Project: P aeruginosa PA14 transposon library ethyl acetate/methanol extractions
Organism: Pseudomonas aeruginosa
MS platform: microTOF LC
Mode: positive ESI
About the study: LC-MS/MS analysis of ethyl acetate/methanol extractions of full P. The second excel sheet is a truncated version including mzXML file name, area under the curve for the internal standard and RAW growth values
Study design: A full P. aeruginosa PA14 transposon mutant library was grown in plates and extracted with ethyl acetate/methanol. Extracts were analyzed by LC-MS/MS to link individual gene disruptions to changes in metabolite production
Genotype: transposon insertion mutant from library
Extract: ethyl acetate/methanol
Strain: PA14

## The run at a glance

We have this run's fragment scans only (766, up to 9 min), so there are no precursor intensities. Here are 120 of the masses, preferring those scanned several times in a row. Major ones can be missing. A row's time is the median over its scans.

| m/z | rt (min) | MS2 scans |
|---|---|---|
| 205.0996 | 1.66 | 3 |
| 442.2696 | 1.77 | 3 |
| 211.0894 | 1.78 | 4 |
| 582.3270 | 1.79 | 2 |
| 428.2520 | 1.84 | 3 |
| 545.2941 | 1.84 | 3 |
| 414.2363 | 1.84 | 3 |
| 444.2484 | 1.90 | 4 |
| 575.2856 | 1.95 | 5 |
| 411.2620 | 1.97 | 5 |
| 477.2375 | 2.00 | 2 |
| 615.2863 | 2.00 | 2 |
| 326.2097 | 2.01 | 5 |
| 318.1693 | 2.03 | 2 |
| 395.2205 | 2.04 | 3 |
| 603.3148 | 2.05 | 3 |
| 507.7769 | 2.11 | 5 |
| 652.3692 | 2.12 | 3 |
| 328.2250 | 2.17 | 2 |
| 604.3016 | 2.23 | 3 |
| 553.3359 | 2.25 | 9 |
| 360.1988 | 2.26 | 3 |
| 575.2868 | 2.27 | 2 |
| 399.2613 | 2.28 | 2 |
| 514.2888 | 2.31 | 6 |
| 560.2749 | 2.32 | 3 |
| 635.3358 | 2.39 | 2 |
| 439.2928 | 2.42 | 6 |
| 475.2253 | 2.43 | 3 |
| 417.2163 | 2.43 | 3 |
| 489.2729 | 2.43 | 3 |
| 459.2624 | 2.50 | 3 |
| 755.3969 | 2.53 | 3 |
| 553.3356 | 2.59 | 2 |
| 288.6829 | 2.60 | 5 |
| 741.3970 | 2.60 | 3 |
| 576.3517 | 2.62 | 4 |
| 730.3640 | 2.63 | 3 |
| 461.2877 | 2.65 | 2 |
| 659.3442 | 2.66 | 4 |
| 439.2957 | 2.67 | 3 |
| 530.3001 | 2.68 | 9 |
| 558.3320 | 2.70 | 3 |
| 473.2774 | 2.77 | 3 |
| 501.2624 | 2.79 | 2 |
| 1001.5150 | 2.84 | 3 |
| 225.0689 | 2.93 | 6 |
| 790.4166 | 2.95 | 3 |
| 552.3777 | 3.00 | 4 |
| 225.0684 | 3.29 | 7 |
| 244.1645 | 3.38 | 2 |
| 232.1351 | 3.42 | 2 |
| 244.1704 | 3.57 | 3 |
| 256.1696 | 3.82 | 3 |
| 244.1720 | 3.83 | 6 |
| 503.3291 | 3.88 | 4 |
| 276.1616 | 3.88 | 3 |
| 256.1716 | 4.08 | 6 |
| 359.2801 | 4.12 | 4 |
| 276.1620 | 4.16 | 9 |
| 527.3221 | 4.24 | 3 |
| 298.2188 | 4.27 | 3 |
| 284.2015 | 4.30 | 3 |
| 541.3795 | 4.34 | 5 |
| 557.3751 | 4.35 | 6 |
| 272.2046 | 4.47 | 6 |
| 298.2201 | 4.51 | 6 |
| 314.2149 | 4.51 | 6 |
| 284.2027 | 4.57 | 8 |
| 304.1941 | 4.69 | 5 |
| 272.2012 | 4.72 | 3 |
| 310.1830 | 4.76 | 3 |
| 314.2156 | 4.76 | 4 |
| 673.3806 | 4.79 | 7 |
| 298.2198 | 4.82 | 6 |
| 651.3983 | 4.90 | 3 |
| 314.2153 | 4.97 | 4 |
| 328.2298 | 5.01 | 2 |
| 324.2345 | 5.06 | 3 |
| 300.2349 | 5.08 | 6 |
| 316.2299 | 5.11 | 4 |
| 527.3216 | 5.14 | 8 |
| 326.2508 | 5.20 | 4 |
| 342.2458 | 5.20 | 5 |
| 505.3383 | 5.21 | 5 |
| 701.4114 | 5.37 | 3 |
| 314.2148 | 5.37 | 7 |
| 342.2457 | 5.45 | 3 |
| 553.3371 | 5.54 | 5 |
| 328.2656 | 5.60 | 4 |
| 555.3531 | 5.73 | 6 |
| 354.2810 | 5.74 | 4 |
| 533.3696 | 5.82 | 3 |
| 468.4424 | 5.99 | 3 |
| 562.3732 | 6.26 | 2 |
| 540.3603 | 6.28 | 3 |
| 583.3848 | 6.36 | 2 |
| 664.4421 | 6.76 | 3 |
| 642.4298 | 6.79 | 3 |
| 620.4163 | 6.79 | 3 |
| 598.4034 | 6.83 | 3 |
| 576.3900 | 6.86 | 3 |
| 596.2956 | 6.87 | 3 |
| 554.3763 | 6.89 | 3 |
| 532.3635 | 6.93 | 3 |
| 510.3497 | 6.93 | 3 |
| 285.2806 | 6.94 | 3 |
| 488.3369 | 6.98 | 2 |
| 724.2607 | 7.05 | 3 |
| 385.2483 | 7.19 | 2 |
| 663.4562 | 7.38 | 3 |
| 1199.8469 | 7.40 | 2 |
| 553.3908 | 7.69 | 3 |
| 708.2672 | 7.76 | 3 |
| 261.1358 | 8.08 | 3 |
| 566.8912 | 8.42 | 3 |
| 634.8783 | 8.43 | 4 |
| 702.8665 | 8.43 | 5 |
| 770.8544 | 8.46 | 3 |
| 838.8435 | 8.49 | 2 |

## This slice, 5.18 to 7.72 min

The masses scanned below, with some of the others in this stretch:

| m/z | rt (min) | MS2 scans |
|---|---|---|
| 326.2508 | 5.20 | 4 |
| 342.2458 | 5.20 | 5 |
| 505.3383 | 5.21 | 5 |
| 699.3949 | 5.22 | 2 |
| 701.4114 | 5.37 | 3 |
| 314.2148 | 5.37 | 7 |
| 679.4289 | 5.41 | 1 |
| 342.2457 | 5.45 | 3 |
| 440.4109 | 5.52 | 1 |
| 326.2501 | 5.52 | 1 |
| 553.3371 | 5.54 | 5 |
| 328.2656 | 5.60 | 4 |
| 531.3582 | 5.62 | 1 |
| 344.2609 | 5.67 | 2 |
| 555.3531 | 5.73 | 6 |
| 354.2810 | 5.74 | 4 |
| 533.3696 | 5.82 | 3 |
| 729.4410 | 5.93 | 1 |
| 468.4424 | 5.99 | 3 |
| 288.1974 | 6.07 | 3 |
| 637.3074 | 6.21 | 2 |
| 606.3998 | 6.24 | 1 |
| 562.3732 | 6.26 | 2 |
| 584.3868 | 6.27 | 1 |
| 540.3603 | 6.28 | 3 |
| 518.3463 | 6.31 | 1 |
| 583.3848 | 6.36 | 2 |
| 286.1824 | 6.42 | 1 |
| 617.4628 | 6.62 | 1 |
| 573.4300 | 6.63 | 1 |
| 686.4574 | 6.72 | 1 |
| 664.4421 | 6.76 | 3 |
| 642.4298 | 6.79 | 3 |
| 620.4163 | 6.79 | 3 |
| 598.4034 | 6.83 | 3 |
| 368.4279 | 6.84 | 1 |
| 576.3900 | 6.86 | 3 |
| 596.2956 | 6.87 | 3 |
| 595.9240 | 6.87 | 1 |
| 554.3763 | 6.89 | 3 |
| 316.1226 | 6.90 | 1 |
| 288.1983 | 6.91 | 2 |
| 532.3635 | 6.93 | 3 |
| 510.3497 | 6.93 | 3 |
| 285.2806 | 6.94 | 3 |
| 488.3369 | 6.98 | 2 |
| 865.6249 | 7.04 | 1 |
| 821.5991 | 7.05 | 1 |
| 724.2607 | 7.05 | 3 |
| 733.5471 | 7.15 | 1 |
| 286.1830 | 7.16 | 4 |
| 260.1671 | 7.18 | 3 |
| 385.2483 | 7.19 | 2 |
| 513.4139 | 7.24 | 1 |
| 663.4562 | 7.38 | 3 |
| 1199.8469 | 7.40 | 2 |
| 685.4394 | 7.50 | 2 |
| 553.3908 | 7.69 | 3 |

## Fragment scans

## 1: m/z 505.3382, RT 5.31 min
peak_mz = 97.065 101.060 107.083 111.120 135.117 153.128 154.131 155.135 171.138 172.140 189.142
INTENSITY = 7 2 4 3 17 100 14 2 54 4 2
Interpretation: Likely Rha-C10-C10, CCCCCCCC(CC(=O)O)OC(=O)CC(CCCCCCC)OC1OC(C)C(O)C(O)C1O or a close isomer (C26H48O9, [M+H]+). (p = 0.78). Likely class: Fatty Acyls.
Peak assignments:
  97.065 C6H9O+
  135.117 C10H15+
  153.128 C10H17O+
  171.138 C10H19O2+

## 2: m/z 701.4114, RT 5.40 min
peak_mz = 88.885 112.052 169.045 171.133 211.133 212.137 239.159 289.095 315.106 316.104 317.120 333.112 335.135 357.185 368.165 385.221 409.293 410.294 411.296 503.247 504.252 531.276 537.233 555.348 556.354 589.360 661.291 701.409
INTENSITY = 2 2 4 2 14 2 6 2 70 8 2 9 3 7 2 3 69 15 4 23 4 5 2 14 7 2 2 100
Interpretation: [M+Na]+ of C34H62O13; a weak lead is CCCCCCCCCC(CC(=O)O)OC(=O)CC(CCCCCCC)OC1OC(C)C(O)C(O)C1OC1OC(C)C(O)C(O)C1O or something close to it. (p = 0.52). Likely class: Fatty Acyls.
Ranked candidates for C34H62O13 [M+Na]+:
  CCCCCCCCCC(CC(=O)O)OC(=O)CC(CCCCCCC)OC1OC(C)C(O)C(O)C1OC1OC(C)C(O)C(O)C1O (0.38)
  none of these (0.62)
Peak assignments:
  211.133 C12H19O3+
  239.159 C12H24NaO3+
  555.348 C28H52NaO9+
  701.409 precursor

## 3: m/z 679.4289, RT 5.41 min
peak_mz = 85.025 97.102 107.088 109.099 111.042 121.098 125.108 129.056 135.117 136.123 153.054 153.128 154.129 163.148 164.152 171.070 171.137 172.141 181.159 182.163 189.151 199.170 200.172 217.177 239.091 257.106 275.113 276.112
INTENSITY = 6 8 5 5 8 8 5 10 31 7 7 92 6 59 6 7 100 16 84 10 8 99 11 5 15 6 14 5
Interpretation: Comes out with scan 2, and the two masses fit one molecule, C34H62O13, as [M+Na]+ there and [M+H]+ here. From this scan alone: [M+H]+ of C34H62O13; a weak lead is CCCCCCCCCC(CC(=O)OC(CCCCCCC)CC(=O)O)OC1OC(C)C(O)C(O)C1OC1OC(C)C(O)C(O)C1O or something close to it. (p = 0.52).
Ranked candidates for C34H62O13 [M+H]+:
  CCCCCCCCCC(CC(=O)OC(CCCCCCC)CC(=O)O)OC1OC(C)C(O)C(O)C1OC1OC(C)C(O)C(O)C1O (0.17)
  CCCCCCCCCC(CC(=O)O)OC(=O)CC(CCCCCCC)OC1OC(C)C(O)C(O)C1OC1OC(C)C(O)C(O)C1O (0.14)
  none of these (0.69)
Peak assignments:
  97.102 C7H13+
  129.056 C6H9O3+
  135.117 C10H15+
  153.054 C8H9O3+
  153.128 C10H17O+
  163.148 C12H19+
  171.137 C10H19O2+
  181.159 C12H21O+
  199.170 C12H23O2+
  217.177 C12H25O3+
  239.091 C12H15O5+
  275.113 C12H19O7+

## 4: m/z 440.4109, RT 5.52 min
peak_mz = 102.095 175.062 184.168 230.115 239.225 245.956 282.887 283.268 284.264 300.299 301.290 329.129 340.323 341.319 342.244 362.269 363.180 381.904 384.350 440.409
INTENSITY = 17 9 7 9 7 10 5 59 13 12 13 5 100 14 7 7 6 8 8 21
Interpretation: Likely formula C27H53NO3 ([M+H]+, ion C27H54NO3+). A better scan would help confirm this. (p = 0.81).
Ranked candidates for C27H53NO3 [M+H]+:
  CCCCCCCCCCCCCCCC(=O)OCCN1C(C)(C)CC(O)CC1(C)C (in silico) (0.18)
  none of these (0.82)
Peak assignments:
  184.168 C11H22NO+
  340.323 C21H42NO2+
  341.319 C25H41+
  384.350 C23H46NO3+
  440.409 precursor

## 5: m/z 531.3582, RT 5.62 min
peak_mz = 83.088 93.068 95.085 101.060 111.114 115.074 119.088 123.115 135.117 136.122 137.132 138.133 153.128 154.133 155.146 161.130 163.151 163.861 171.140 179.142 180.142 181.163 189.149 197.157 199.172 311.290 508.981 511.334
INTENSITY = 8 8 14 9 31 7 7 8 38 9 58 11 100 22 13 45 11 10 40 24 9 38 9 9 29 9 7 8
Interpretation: Likely formula C28H50O9 ([M+H]+, ion C28H51O9+). (p = 0.90). Likely class: Fatty Acyls.
Peak assignments:
  95.085 C7H11+
  101.060 C5H9O2+
  115.074 C6H11O2+
  135.117 C10H15+
  137.132 C10H17+
  153.128 C10H17O+
  171.140 C10H19O2+
  179.142 C12H19O+
  189.149 C10H21O3+

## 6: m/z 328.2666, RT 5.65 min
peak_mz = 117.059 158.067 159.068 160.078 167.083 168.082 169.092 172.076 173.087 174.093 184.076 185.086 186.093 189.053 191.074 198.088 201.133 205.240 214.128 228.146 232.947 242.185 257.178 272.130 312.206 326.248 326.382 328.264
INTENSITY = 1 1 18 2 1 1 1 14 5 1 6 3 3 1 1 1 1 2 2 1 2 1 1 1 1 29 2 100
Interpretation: Best ion formula, uncertain: C22H34NO+.

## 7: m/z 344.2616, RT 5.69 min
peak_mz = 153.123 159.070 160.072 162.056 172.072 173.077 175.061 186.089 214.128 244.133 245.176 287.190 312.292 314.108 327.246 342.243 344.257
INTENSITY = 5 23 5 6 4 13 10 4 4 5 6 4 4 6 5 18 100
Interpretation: Best ion formula, uncertain: C22H34NO2+. A better scan would help confirm this.

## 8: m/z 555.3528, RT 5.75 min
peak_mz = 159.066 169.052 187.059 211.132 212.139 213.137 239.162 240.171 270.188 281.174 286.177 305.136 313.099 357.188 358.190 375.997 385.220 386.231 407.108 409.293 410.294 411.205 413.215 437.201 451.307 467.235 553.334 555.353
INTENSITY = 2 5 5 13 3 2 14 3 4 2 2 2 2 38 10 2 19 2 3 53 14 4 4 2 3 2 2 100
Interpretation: [M+Na]+ of C28H52O9; a weak lead is CCCCCCCCCC(CC(=O)O)OC(=O)CC(CCCCCCC)OC1OC(C)C(O)C(O)C1O or something close to it. A better scan would help confirm this. (p = 0.50).
Ranked candidates for C28H52O9 [M+Na]+:
  CCCCCCCCCC(CC(=O)O)OC(=O)CC(CCCCCCC)OC1OC(C)C(O)C(O)C1O (0.32)
  CCCCCCCCCC(CC(=O)OC(CCCCCCC)CC(=O)O)OC1OC(C)C(O)C(O)C1O (0.08)
  none of these (0.60)
Peak assignments:
  409.293 C22H42NaO5+
  413.215 C19H34NaO8+
  555.353 precursor

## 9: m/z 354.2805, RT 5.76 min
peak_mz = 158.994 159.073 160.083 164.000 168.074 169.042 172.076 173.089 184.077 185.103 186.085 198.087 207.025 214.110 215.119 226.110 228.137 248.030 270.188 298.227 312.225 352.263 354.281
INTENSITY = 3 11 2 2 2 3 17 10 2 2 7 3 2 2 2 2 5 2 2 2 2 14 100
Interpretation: Best ion formula, uncertain: C24H36NO+. A better scan would help confirm this.

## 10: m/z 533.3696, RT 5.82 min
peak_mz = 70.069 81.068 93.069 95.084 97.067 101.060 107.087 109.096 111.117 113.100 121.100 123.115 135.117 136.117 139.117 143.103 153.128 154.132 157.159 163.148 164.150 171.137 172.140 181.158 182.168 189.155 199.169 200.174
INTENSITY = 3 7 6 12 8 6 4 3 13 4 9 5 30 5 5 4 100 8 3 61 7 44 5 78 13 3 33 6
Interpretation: [M+H]+ of C28H52O9; a weak lead is CCCCCCCCCC(CC(=O)OC(CCCCCCC)CC(=O)O)OC1OC(C)C(O)C(O)C1O or something close to it. (p = 0.52).
Ranked candidates for C28H52O9 [M+H]+:
  CCCCCCCCCC(CC(=O)OC(CCCCCCC)CC(=O)O)OC1OC(C)C(O)C(O)C1O (0.26)
  CCCCCCCCCC(CC(=O)O)OC(=O)CC(CCCCCCC)OC1OC(C)C(O)C(O)C1O (0.18)
  none of these (0.56)
Peak assignments:
  81.068 C6H9+
  93.069 C7H9+
  95.084 C7H11+
  101.060 C5H9O2+
  107.087 C8H11+
  111.117 C8H15+
  121.100 C9H13+
  135.117 C10H15+
  153.128 C10H17O+
  163.148 C12H19+
  171.137 C10H19O2+
  181.158 C12H21O+
  199.169 C12H23O2+

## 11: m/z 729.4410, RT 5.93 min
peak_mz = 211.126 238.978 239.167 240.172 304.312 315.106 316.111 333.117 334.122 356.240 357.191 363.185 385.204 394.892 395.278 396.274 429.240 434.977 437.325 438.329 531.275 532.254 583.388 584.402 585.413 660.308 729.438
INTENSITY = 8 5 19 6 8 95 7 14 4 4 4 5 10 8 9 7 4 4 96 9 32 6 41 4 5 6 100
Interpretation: Likely formula C36H66O13 ([M+Na]+, ion C36H66NaO13+). (p = 0.84).
Ranked candidates for C36H66O13 [M+Na]+:
  CCCCCCCCCC(CC(=O)O)OC(=O)CC(CCCCCCCCC)OC1OC(C)C(O)C(O)C1OC1OC(C)C(O)C(O)C1O (0.48)
  none of these (0.52)

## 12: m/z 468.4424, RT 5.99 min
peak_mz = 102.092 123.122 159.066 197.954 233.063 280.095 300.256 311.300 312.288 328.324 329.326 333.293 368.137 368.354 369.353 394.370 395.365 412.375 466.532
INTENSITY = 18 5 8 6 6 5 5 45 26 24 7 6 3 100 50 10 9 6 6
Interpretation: [M+H]+ of C29H57NO3; a weak lead is CCCCCCCCCCCCCCCCCC(=O)OCCN1C(C)(C)CC(O)CC1(C)C or something close to it. A better scan would help confirm this. (p = 0.61).
Peak assignments:
  102.092 C5H12NO+
  300.256 C17H34NO3+
  312.288 C19H38NO2+
  328.324 C20H42NO2+
  368.354 C23H46NO2+
  369.353 C27H45+
  394.370 C25H48NO2+
  412.375 C25H50NO3+

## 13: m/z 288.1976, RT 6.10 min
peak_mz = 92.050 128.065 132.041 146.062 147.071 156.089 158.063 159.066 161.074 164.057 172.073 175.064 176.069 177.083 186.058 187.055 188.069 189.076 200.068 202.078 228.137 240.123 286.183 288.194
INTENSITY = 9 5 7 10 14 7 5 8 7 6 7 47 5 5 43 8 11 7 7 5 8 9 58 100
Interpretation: Probably not a sample metabolite as such: magnesium adduct ion, MgC14H29N2ONa+. (p = 0.58)

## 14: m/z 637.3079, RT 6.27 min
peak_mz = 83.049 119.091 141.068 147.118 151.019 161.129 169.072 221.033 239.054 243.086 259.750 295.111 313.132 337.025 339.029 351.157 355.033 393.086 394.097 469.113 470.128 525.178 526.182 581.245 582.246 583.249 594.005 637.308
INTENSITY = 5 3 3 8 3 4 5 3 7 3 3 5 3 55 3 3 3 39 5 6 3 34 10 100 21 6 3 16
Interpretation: Best ion formula, uncertain: C33H51O8P2+. (p = 0.58).
Ranked candidates for C33H50O8P2 [M+H]+:
  CC(C)(C)c1ccc(OP2(=O)OCC3(CO2)COP(=O)(Oc2ccc(C(C)(C)C)cc2C(C)(C)C)OC3)c(C(C)(C)C)c1 (0.47)
  none of these (0.53)
Peak assignments:
  83.049 C5H7O+
  147.118 C11H15+
  393.086 C15H23O8P2+
  469.113 C21H27O8P2+
  525.178 C25H35O8P2+
  581.245 C29H43O8P2+
  637.308 precursor

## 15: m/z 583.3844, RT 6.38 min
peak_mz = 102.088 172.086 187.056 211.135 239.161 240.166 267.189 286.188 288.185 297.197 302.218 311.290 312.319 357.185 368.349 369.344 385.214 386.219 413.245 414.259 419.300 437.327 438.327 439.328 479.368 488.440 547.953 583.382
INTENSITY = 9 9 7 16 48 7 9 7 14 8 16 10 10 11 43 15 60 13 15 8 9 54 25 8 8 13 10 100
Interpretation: Likely formula C30H56O9 ([M+Na]+, ion C30H56NaO9+). (p = 0.90). Likely class: Fatty Acyls. A better scan would help confirm this.
Ranked candidates for C30H56O9 [M+Na]+:
  CCCCCCCCCC(CC(=O)O)OC(=O)CC(CCCCCCCCC)OC1OC(C)C(O)C(O)C1O (0.45)
  none of these (0.55)
Peak assignments:
  211.135 C12H19O3+
  239.161 C12H24NaO3+
  357.185 C16H30NaO7+
  419.300 C22H43O7+
  439.328 C22H47O8+
  583.382 precursor

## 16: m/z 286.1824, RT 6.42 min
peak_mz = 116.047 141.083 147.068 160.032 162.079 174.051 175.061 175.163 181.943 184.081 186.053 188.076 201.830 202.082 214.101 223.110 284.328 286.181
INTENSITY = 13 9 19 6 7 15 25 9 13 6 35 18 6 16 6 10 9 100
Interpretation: Best ion formula, uncertain: C18H24NO2+. A better scan would help confirm this.

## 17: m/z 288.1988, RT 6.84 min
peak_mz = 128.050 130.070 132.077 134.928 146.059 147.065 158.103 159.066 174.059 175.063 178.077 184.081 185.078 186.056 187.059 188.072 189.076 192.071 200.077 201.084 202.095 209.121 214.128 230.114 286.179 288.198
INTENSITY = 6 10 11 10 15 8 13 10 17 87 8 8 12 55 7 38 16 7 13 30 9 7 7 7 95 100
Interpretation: Best ion formula, uncertain: C18H26NO2+. A better scan would help confirm this.

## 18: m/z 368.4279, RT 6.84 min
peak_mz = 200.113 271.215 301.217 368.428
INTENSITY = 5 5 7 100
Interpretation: Best ion formula, uncertain: C25H54N+. A better scan would help confirm this.

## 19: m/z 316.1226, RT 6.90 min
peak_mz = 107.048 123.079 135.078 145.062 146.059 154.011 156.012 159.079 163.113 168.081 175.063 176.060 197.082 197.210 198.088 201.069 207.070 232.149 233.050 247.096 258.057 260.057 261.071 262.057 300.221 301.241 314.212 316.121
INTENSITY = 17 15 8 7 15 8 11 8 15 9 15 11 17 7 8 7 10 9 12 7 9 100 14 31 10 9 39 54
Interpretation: [M+H]+ of C17H18ClN3O; best candidate, uncertain: Bumetrizole, Cc1cc(-n2nc3ccc(Cl)cc3n2)c(O)c(C(C)(C)C)c1. (p = 0.58).
Ranked candidates for C17H18ClN3O [M+H]+:
  Bumetrizole, Cc1cc(-n2nc3ccc(Cl)cc3n2)c(O)c(C(C)(C)C)c1 (0.58)
  none of these (0.42)
Peak assignments:
  146.059 C9H8NO+
  159.079 C11H11O+
  163.113 C11H15O+
  168.081 C12H10N+
  175.063 C7H12ClN2O+
  176.060 C6H11ClN3O+
  197.082 C10H14ClN2+
  207.070 C11H12ClN2+
  233.050 C12H10ClN2O+
  260.057 C13H11ClN3O+
  316.121 precursor

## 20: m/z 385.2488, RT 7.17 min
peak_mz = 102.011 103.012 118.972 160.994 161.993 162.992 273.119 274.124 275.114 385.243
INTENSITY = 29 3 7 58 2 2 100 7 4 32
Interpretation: Likely formula C19H36N4S2 ([M+H]+, ion C19H37N4S2+). (p = 0.71).
Ranked candidates for C19H36N4S2 [M+H]+:
  6-(dioctylamino)-1H-1,3,5-triazine-2,4-dithione, CCCCCCCCN(CCCCCCCC)c1nc(=S)[nH]c(=S)[nH]1 (0.10)
  6-[bis(2-ethylhexyl)amino]-1H-1,3,5-triazine-2,4-dithione, CCCCC(CC)CN(CC(CC)CCCC)c1nc(=S)[nH]c(=S)[nH]1 (0.06)
  none of these (0.84)
Peak assignments:
  118.972 C2H3N2S2+
  273.119 C11H21N4S2+
  385.243 precursor

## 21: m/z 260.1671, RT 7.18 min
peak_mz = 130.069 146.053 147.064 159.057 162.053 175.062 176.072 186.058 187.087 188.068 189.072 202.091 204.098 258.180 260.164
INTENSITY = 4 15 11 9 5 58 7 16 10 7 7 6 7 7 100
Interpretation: Best ion formula, uncertain: C16H22NO2+. A better scan would help confirm this.

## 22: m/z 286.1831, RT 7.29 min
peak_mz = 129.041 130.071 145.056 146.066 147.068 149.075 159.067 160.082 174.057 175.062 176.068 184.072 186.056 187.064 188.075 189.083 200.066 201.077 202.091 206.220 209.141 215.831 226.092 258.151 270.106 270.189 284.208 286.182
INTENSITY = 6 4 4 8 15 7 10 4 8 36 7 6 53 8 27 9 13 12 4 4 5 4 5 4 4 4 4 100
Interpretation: Likely formula C18H23NO2 ([M+H]+, ion C18H24NO2+). (p = 0.75).
Ranked candidates for C18H23NO2 [M+H]+:
  1-hydroxy-2-(non-1-en-1-yl)quinolin-4-one, CCCCCCCC=Cc1cc(=O)c2ccccc2n1O (0.38)
  none of these (0.62)
Peak assignments:
  174.057 C10H8NO2+
  186.056 C11H8NO2+
  258.151 C16H20NO2+
  286.182 precursor

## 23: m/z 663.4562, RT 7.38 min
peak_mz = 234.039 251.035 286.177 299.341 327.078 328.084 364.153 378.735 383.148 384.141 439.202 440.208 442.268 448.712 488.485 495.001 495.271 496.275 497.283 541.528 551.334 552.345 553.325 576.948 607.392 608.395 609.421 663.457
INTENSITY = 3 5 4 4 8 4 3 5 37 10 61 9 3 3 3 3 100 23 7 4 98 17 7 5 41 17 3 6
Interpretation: Likely Tris(2,4-di-tert-butylphenyl)phosphate, CC(C)(C)c1ccc(OP(=O)(Oc2ccc(C(C)(C)C)cc2C(C)(C)C)Oc2ccc(C(C)(C)C)cc2C(C)(C)C)c(C(C)(C)C)c1 (C42H63O4P, [M+H]+). (p = 0.80).
Ranked candidates for C42H63O4P [M+H]+:
  Tris(2,4-di-tert-butylphenyl)phosphate, CC(C)(C)c1ccc(OP(=O)(Oc2ccc(C(C)(C)C)cc2C(C)(C)C)Oc2ccc(C(C)(C)C)cc2C(C)(C)C)c(C(C)(C)C)c1 (0.80)
  none of these (0.20)
Peak assignments:
  439.202 C26H32O4P+
  495.271 C30H40O4P+
  497.283 C30H42O4P+
  551.334 C34H48O4P+
  607.392 C38H56O4P+
  663.457 precursor

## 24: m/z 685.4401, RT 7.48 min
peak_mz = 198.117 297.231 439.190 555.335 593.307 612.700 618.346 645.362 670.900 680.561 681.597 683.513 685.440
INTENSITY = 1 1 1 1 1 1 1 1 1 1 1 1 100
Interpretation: Best ion formula, uncertain: C42H63NaO4P+. This ion alone may not settle the call.

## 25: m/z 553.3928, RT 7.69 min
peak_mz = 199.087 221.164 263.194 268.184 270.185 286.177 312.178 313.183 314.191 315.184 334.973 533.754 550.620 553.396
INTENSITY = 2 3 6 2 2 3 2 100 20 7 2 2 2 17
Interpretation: Best ion formula, uncertain: C30H58NaO5S+. (p = 0.71).
Ranked candidates for C30H58O5S [M+Na]+:
  Didodecyl 3,3'-sulphinylbispropionate, CCCCCCCCCCCCOC(=O)CC[S+]([O-])CCC(=O)OCCCCCCCCCCCC (0.37)
  none of these (0.63)

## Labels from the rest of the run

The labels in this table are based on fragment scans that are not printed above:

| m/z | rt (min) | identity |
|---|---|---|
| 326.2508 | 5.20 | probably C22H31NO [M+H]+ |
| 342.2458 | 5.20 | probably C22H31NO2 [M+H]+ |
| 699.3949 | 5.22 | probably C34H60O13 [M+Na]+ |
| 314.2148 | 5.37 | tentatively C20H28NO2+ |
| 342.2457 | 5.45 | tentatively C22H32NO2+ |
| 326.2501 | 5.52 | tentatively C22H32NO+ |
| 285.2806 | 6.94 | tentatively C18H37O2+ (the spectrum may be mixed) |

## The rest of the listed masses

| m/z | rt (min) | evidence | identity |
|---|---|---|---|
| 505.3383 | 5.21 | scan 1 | likely Rha-C10-C10 or an isomer, C26H48O9 [M+H]+ |
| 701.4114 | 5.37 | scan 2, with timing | tentatively CCCCCCCCCC(CC(=O)O)OC(=O)CC(CCCCCCC)OC1OC(C)C(O)C(O)C1OC1OC(C)C(O)C(O)C1O or an isomer, C34H62O13 [M+Na]+, though it may just be [M+Na]+ of the molecule that gives 679.4289 (C34H62O13) |
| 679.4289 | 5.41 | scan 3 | tentatively CCCCCCCCCC(CC(=O)OC(CCCCCCC)CC(=O)O)OC1OC(C)C(O)C(O)C1OC1OC(C)C(O)C(O)C1O or an isomer, C34H62O13 [M+H]+ |
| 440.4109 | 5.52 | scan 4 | probably C27H53NO3 [M+H]+ |
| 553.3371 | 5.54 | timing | probably [M+Na]+ of the molecule that gives 531.3582 (C28H50O9) |
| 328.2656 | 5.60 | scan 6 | tentatively C22H34NO+ |
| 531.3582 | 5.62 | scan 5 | probably C28H50O9 [M+H]+ |
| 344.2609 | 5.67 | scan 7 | tentatively C22H34NO2+ |
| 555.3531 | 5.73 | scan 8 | tentatively CCCCCCCCCC(CC(=O)O)OC(=O)CC(CCCCCCC)OC1OC(C)C(O)C(O)C1O or an isomer, C28H52O9 [M+Na]+ |
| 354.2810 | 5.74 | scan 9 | tentatively C24H36NO+ |
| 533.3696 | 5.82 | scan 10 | tentatively CCCCCCCCCC(CC(=O)OC(CCCCCCC)CC(=O)O)OC1OC(C)C(O)C(O)C1O or an isomer, C28H52O9 [M+H]+ |
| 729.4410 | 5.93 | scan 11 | probably C36H66O13 [M+Na]+ |
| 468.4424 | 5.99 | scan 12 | tentatively CCCCCCCCCCCCCCCCCC(=O)OCCN1C(C)(C)CC(O)CC1(C)C or an isomer, C29H57NO3 [M+H]+, usually a lab contaminant |
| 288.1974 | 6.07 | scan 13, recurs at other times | probably a magnesium adduct ion (perhaps background, or a peak's tail) |
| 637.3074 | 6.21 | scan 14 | tentatively C33H51O8P2+ |
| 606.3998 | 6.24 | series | likely a PEG-type polymer or detergent, in a series 44.026 Da apart in neutral mass |
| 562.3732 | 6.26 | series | likely a PEG-type polymer or detergent, in a series 44.026 Da apart in neutral mass |
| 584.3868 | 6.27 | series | likely a PEG-type polymer or detergent, in a series 44.026 Da apart in neutral mass |
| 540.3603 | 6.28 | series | likely a PEG-type polymer or detergent, in a series 44.026 Da apart in neutral mass |
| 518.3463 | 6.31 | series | likely a PEG-type polymer or detergent, in a series 44.026 Da apart in neutral mass |
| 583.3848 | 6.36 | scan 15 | probably C30H56O9 [M+Na]+ |
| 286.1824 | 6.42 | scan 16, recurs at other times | tentatively C18H24NO2+ (perhaps background, or a peak's tail) |
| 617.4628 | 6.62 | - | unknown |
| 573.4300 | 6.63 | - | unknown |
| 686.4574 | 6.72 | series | likely a PEG-type polymer or detergent, in a series 44.026 Da apart in neutral mass |
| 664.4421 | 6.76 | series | likely a PEG-type polymer or detergent, in a series 44.026 Da apart in neutral mass |
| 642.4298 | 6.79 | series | likely a PEG-type polymer or detergent, in a series 44.026 Da apart in neutral mass |
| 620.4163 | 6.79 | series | likely a PEG-type polymer or detergent, in a series 44.026 Da apart in neutral mass |
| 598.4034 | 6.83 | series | likely a PEG-type polymer or detergent, in a series 44.026 Da apart in neutral mass |
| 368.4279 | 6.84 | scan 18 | tentatively C25H54N+ |
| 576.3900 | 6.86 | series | likely a PEG-type polymer or detergent, in a series 44.026 Da apart in neutral mass |
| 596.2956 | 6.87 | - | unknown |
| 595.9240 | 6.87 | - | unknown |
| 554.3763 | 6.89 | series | likely a PEG-type polymer or detergent, in a series 44.026 Da apart in neutral mass |
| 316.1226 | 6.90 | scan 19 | tentatively Bumetrizole, C17H18ClN3O [M+H]+, usually a lab contaminant |
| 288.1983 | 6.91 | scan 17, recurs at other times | tentatively C18H26NO2+ (perhaps background, or a peak's tail) |
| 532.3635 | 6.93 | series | likely a PEG-type polymer or detergent, in a series 44.026 Da apart in neutral mass |
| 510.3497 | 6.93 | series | likely a PEG-type polymer or detergent, in a series 44.026 Da apart in neutral mass |
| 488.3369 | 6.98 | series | likely a PEG-type polymer or detergent, in a series 44.026 Da apart in neutral mass |
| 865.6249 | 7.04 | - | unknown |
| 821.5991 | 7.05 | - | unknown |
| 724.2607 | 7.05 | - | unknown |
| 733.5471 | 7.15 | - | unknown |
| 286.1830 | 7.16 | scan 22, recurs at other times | probably C18H23NO2 [M+H]+ (perhaps background, or a peak's tail) |
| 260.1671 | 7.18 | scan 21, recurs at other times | tentatively C16H22NO2+ (perhaps background, or a peak's tail) |
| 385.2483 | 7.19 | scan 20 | probably C19H36N4S2 [M+H]+ |
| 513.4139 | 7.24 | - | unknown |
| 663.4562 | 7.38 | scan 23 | likely Tris(2,4-di-tert-butylphenyl)phosphate, C42H63O4P [M+H]+, usually a lab contaminant |
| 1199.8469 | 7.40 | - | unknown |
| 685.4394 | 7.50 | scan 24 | tentatively C42H63NaO4P+ |
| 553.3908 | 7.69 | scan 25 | tentatively C30H58NaO5S+ |

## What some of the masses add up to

- At 5.62 min, 2 masses probably come from one molecule, C28H50O9: 531.3582 [M+H]+ and 553.3371 [M+Na]+.